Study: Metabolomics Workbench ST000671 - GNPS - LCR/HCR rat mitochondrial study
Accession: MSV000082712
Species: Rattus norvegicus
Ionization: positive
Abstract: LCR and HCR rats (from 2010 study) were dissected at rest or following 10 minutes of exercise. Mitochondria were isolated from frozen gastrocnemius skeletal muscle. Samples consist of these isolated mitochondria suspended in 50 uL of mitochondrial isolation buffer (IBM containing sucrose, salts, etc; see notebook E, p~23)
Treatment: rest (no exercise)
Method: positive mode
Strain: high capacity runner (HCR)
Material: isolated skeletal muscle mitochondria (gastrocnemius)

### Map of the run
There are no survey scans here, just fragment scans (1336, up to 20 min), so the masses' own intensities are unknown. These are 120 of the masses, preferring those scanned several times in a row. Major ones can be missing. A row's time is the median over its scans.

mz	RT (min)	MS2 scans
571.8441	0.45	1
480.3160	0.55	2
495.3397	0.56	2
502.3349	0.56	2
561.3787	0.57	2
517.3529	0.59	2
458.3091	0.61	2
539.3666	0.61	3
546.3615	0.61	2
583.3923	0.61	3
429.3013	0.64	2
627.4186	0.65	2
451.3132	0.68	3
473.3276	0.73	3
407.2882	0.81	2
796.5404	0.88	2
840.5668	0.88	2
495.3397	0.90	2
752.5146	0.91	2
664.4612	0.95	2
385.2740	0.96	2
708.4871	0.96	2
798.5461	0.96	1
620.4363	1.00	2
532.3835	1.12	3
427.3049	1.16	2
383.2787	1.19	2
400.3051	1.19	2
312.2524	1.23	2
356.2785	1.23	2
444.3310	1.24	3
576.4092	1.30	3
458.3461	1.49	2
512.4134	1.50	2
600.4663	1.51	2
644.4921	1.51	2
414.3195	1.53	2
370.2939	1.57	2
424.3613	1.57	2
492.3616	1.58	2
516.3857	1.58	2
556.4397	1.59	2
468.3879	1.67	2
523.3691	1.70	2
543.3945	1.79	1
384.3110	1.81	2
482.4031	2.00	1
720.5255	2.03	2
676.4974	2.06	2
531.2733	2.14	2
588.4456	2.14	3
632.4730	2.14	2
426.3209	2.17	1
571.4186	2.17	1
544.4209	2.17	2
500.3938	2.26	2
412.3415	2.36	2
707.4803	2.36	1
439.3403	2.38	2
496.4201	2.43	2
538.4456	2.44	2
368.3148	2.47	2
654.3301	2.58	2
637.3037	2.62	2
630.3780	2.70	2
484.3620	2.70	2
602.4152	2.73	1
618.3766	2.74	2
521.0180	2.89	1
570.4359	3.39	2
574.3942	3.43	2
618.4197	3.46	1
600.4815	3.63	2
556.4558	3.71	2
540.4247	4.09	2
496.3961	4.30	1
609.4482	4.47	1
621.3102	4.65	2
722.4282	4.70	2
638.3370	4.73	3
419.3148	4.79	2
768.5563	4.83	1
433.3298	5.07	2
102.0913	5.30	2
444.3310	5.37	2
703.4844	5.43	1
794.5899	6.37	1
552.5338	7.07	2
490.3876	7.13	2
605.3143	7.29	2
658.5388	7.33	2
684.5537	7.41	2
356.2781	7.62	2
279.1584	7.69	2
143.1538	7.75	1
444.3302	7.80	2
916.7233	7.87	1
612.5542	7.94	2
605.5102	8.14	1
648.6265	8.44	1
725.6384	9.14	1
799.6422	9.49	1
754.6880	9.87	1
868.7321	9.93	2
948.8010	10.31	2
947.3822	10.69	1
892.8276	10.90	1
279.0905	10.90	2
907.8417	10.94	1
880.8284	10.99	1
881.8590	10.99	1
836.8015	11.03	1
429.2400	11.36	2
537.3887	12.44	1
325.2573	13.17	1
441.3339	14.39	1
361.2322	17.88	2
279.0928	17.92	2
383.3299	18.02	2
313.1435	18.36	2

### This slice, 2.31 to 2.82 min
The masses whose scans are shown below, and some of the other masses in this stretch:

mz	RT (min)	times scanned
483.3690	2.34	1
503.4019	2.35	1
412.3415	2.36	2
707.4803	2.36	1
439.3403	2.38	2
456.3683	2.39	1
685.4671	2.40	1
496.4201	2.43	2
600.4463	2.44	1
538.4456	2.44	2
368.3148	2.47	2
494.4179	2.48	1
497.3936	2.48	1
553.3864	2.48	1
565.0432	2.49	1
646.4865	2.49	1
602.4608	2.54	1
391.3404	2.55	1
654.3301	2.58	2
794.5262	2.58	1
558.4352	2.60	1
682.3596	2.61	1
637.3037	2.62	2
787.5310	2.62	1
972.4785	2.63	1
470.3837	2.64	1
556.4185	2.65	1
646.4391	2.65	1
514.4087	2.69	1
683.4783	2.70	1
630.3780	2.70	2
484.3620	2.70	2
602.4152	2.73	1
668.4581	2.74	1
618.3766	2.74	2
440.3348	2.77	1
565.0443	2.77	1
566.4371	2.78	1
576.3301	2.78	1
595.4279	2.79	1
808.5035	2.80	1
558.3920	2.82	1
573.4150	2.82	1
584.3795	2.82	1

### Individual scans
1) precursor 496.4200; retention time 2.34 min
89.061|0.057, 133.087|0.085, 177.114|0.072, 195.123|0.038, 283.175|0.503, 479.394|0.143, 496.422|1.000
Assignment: C26H58NO7+; most likely C26H54O7 as [M+NH4]+. No structure assigned. Class: Organooxygen compounds.
Assigned peaks: 496.422 precursor; 479.394 C26H55O7+ (NH3 lost); 283.175 C12H27O7+; 195.123 C8H19O5+

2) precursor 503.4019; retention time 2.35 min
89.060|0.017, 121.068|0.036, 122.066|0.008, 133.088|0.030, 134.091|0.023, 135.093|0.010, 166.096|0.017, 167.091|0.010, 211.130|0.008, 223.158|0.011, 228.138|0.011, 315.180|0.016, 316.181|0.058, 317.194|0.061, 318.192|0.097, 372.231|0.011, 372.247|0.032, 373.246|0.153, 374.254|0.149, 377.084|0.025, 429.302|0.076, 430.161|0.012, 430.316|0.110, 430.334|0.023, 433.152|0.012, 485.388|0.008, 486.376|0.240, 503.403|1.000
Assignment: Losses from the precursor: NH3 to 486.376. Low-mass fragments fit 89.060 C4H9O2+. No formula scored well. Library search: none.

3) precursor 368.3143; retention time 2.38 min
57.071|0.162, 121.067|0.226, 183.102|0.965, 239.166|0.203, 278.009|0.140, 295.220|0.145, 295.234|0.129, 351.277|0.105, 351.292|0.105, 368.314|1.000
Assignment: Formula candidates: C22H42NO3+ 0.41. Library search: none.

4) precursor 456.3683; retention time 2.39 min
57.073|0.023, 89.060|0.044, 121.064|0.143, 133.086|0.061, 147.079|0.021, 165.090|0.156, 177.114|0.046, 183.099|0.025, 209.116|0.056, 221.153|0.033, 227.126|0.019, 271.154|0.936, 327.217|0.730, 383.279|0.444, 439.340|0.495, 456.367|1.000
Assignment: C26H50NO5+; most likely C26H46O5 as [M+NH4]+. No structure assigned. Class: Benzene and substituted derivatives.
Assigned peaks: 456.367 precursor; 439.340 C26H47O5+ (NH3 lost); 383.279 C22H39O5+ (C4H11N lost); 327.217 C18H31O5+; 271.154 C14H23O5+; 165.090 C10H13O2+; 121.064 C8H9O+

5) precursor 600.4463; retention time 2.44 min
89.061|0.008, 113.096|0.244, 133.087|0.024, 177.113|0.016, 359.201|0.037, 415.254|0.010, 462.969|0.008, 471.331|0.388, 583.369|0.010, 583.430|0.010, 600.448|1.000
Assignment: Formula candidates: C33H62NO8+ 0.60. Under C33H62NO8+: fragment formulas: 471.331 C26H47O7+, 113.096 C7H13O+. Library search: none.

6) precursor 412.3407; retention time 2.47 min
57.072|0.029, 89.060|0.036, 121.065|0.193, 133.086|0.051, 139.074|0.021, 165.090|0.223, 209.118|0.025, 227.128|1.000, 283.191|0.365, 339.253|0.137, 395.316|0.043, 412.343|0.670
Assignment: Ion formula C24H46NO4+; adduct and structure open.
Assigned peaks: 412.343 precursor; 395.316 C24H43O4+ (NH3 lost); 339.253 C20H35O4+ (C4H11N lost); 283.191 C16H27O4+; 227.128 C12H19O4+; 165.090 C10H13O2+; 121.065 C8H9O+

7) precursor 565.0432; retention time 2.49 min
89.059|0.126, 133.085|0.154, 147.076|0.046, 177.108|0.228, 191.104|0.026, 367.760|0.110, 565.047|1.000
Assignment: Low-mass fragments fit 147.076 C5H11N2O3+, 89.059 C4H9O2+. No formula scored well. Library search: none.

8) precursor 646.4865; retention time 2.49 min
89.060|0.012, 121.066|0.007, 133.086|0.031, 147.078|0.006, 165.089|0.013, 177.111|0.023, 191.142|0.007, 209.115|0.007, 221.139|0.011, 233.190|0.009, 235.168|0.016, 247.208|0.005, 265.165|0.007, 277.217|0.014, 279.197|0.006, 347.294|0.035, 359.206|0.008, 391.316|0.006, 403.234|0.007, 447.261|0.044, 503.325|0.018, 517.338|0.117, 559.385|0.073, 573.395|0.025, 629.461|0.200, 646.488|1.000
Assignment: C35H68NO9+; most likely C35H64O9 as [M+NH4]+. No structure assigned. Class: Benzene and substituted derivatives.
Assigned peaks: 646.488 precursor; 629.461 C35H65O9+ (NH3 lost); 559.385 C30H55O9+ (C5H13N lost); 517.338 C27H49O9+; 447.261 C22H39O9+; 359.206 C18H31O7+; 347.294 C23H39O2+; 277.217 C18H29O2+; 233.190 C16H25O+

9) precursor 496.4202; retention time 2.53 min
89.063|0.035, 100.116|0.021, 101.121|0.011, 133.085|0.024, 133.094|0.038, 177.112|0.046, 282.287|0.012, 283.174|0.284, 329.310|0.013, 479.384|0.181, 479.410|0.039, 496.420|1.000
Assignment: C26H58NO7+; most likely C26H54O7 as [M+NH4]+. No structure assigned. This scan alone may not settle the call.
Possible structures for C26H54O7 [M+NH4]+ (probability): 3,6,9,12,15,18-Hexaoxadotriacontan-1-ol, CCCCCCCCCCCCCCOCCOCCOCCOCCOCCOCCO (0.37); not listed (0.63)
Assigned peaks: 496.420 precursor; 283.174 C12H27O7+

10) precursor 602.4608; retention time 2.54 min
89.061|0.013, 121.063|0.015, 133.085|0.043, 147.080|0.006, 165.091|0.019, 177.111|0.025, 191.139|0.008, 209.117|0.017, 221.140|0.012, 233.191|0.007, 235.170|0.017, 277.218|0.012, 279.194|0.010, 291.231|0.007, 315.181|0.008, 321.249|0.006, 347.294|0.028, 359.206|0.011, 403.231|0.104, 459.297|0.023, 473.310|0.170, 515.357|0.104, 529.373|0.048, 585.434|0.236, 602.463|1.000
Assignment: C33H64NO8+; most likely C33H60O8 as [M+NH4]+. No structure assigned. Class: Benzene and substituted derivatives.
Assigned peaks: 602.463 precursor; 585.434 C33H61O8+ (NH3 lost); 529.373 C29H53O8+ (C4H11N lost); 515.357 C28H51O8+ (C5H13N lost); 473.310 C25H45O8+; 459.297 C24H43O8+; 359.206 C18H31O7+; 277.218 C18H29O2+; 235.170 C15H23O2+; 209.117 C12H17O3+; 165.091 C10H13O2+

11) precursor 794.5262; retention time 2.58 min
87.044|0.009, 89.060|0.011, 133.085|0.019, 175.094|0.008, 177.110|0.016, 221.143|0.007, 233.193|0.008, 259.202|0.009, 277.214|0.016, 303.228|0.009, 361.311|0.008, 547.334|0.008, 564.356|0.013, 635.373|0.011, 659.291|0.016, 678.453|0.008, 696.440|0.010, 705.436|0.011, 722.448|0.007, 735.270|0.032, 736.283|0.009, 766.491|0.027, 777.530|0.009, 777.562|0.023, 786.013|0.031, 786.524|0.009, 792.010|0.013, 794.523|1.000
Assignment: Low-mass fragments fit 89.060 C4H9O2+, 87.044 C4H7O2+. No formula scored well. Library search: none.

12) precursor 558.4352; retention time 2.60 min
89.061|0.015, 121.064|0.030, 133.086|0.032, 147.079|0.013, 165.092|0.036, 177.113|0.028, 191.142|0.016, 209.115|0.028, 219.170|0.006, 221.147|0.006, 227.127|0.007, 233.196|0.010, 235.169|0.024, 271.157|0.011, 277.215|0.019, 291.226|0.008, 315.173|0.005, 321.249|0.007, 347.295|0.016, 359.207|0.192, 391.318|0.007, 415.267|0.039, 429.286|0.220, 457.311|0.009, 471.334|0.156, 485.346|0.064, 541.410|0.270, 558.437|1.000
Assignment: C31H60NO7+; most likely C31H56O7 as [M+NH4]+. No structure assigned. Class: Benzene and substituted derivatives.
Assigned peaks: 558.437 precursor; 541.410 C31H57O7+ (NH3 lost); 485.346 C27H49O7+ (C4H11N lost); 471.334 C26H47O7+ (C5H13N lost); 429.286 C23H41O7+; 359.207 C18H31O7+; 235.169 C15H23O2+; 121.064 C8H9O+

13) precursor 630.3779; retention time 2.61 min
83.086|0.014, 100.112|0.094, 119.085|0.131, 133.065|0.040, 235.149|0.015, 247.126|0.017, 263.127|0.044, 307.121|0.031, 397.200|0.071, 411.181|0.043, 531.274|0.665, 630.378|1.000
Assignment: Formula candidates: C39H52NO6+ 0.52; C32H57NO9P+ 0.11. Under C39H52NO6+: assigned ions: 531.274 C33H39O6+, 411.181 C24H27O6+, 397.200 C24H29O5+, 263.127 C15H19O4+, 133.065 C9H9O+, 119.085 C9H11+, 100.112 C6H14N+. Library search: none.

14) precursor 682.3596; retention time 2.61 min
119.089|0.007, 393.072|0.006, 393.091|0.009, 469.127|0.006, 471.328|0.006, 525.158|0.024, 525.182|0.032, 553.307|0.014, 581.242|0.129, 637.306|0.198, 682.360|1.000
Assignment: Losses from the precursor: C2H7N to 637.306. Formula candidates: C35H56NO10S+ 0.12. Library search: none.

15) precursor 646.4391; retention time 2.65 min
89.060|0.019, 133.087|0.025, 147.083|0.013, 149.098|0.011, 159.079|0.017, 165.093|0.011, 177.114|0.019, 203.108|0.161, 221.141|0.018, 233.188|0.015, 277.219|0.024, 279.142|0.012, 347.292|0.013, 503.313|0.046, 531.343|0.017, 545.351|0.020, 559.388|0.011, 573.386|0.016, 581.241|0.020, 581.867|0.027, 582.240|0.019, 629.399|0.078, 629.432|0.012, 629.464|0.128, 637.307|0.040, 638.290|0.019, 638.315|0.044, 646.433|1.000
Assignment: Low-mass fragments fit 133.087 C6H13O3+, 89.060 C4H9O2+. No formula scored well. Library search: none.

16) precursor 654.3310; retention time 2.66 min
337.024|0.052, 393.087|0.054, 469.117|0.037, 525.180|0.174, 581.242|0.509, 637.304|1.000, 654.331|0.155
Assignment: [M+NH4]+ of C33H50O8P2; best candidate, uncertain: CC(C)(C)c1ccc(OP2(=O)OCC3(CO2)COP(=O)(Oc2ccc(C(C)(C)C)cc2C(C)(C)C)OC3)c(C(C)(C)C)c1.
Possible structures for C33H50O8P2 [M+NH4]+ (probability): CC(C)(C)c1ccc(OP2(=O)OCC3(CO2)COP(=O)(Oc2ccc(C(C)(C)C)cc2C(C)(C)C)OC3)c(C(C)(C)C)c1 (0.63); not listed (0.37)
Assigned peaks: 654.331 precursor; 637.304 C33H51O8P2+ (NH3 lost); 581.242 C29H43O8P2+ (C4H11N lost); 525.180 C25H35O8P2+; 393.087 C15H23O8P2+; 337.024 C11H15O8P2+

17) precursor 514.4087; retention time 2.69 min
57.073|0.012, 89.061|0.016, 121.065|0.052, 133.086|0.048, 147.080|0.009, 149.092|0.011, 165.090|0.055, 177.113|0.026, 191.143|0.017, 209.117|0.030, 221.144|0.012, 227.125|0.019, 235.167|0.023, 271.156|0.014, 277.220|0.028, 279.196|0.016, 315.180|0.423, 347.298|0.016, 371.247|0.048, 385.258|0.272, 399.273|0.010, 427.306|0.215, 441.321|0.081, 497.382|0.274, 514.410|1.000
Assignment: C29H56NO6+; most likely C29H52O6 as [M+NH4]+. No structure assigned. Class: Benzene and substituted derivatives.
Assigned peaks: 514.410 precursor; 497.382 C29H53O6+ (NH3 lost); 441.321 C25H45O6+ (C4H11N lost); 427.306 C24H43O6+ (C5H13N lost); 385.258 C21H37O6+; 315.180 C16H27O6+; 209.117 C12H17O3+; 191.143 C13H19O+; 121.065 C8H9O+

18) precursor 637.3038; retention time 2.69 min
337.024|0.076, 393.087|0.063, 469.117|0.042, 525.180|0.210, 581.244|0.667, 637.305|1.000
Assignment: Comes out with scan 16, and together they fit one molecule, C33H50O8P2, as [M+NH4]+ there and [M+H]+ here. That would make the ion C33H51O8P2+.
Assigned peaks: 637.305 precursor; 581.244 C29H43O8P2+ (C4H8 lost); 525.180 C25H35O8P2+; 469.117 C21H27O8P2+; 393.087 C15H23O8P2+; 337.024 C11H15O8P2+

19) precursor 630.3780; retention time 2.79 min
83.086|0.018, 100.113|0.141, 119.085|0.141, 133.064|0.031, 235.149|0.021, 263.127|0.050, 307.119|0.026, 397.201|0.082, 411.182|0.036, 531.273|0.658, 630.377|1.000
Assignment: Low-mass fragments fit 119.085 C9H11+, 100.113 C6H14N+. No formula scored well. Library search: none.

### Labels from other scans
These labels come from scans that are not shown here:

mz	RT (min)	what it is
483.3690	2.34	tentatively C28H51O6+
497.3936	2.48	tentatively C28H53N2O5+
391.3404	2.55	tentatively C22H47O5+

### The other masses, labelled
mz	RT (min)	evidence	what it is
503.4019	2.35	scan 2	unlabelled
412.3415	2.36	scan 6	C24H46NO4+, in a PEG-type series, so probably a contaminant
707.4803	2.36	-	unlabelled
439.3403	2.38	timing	probably [M+H]+ of the molecule that gives 456.3683 (C26H46O5), in a PEG-type series, so probably a contaminant
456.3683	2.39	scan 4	probably C26H46O5 [M+NH4]+, in a PEG-type series, so probably a contaminant
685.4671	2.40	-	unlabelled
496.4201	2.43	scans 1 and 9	probably C26H54O7 [M+NH4]+
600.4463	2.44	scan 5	unlabelled
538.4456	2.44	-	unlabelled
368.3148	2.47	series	probably a PEG-type polymer or detergent, one of a series 44.026 Da apart in neutral mass
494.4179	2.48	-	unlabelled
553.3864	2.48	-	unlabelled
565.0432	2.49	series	probably a PEG-type polymer or detergent, one of a series 44.026 Da apart in neutral mass
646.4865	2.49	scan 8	probably C35H64O9 [M+NH4]+, in a PEG-type series, so probably a contaminant
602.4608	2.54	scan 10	probably C33H60O8 [M+NH4]+, in a PEG-type series, so probably a contaminant
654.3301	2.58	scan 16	tentatively CC(C)(C)c1ccc(OP2(=O)OCC3(CO2)COP(=O)(Oc2ccc(C(C)(C)C)cc2C(C)(C)C)OC3)c(C(C)(C)C)c1, C33H50O8P2 [M+NH4]+, usually a lab contaminant
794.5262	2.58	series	probably a PEG-type polymer or detergent, one of a series 44.026 Da apart in neutral mass
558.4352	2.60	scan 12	probably C31H56O7 [M+NH4]+, in a PEG-type series, so probably a contaminant
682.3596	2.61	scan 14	unlabelled
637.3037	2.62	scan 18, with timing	probably [M+H]+ of the molecule that gives 654.3301 (C33H50O8P2), usually a lab contaminant
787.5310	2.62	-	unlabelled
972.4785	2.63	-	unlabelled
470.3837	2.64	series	probably a PEG-type polymer or detergent, one of a series 44.026 Da apart in neutral mass
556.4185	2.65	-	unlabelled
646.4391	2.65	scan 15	unlabelled
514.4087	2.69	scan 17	probably C29H52O6 [M+NH4]+, in a PEG-type series, so probably a contaminant
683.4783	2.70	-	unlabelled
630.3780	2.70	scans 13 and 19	unlabelled
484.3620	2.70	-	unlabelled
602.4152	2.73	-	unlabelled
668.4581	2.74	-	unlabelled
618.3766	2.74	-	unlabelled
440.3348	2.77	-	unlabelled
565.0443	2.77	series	probably a PEG-type polymer or detergent, one of a series 44.026 Da apart in neutral mass
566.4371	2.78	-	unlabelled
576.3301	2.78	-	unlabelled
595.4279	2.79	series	probably a PEG-type polymer or detergent, one of a series 44.026 Da apart in neutral mass
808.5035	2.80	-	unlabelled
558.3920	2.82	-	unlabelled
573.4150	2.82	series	probably a PEG-type polymer or detergent, one of a series 44.026 Da apart in neutral mass
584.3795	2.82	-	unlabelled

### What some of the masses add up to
- At 2.39 min, 2 masses probably come from one molecule, C26H46O5, in a PEG-type series, so probably a contaminant: 456.3683 [M+NH4]+ and 439.3403 [M+H]+.
- At 2.58 min, 2 masses probably come from one molecule, tentatively CC(C)(C)c1ccc(OP2(=O)OCC3(CO2)COP(=O)(Oc2ccc(C(C)(C)C)cc2C(C)(C)C)OC3)c(C(C)(C)C)c1 (C33H50O8P2), usually a lab contaminant: 654.3301 [M+NH4]+ and 637.3037 [M+H]+.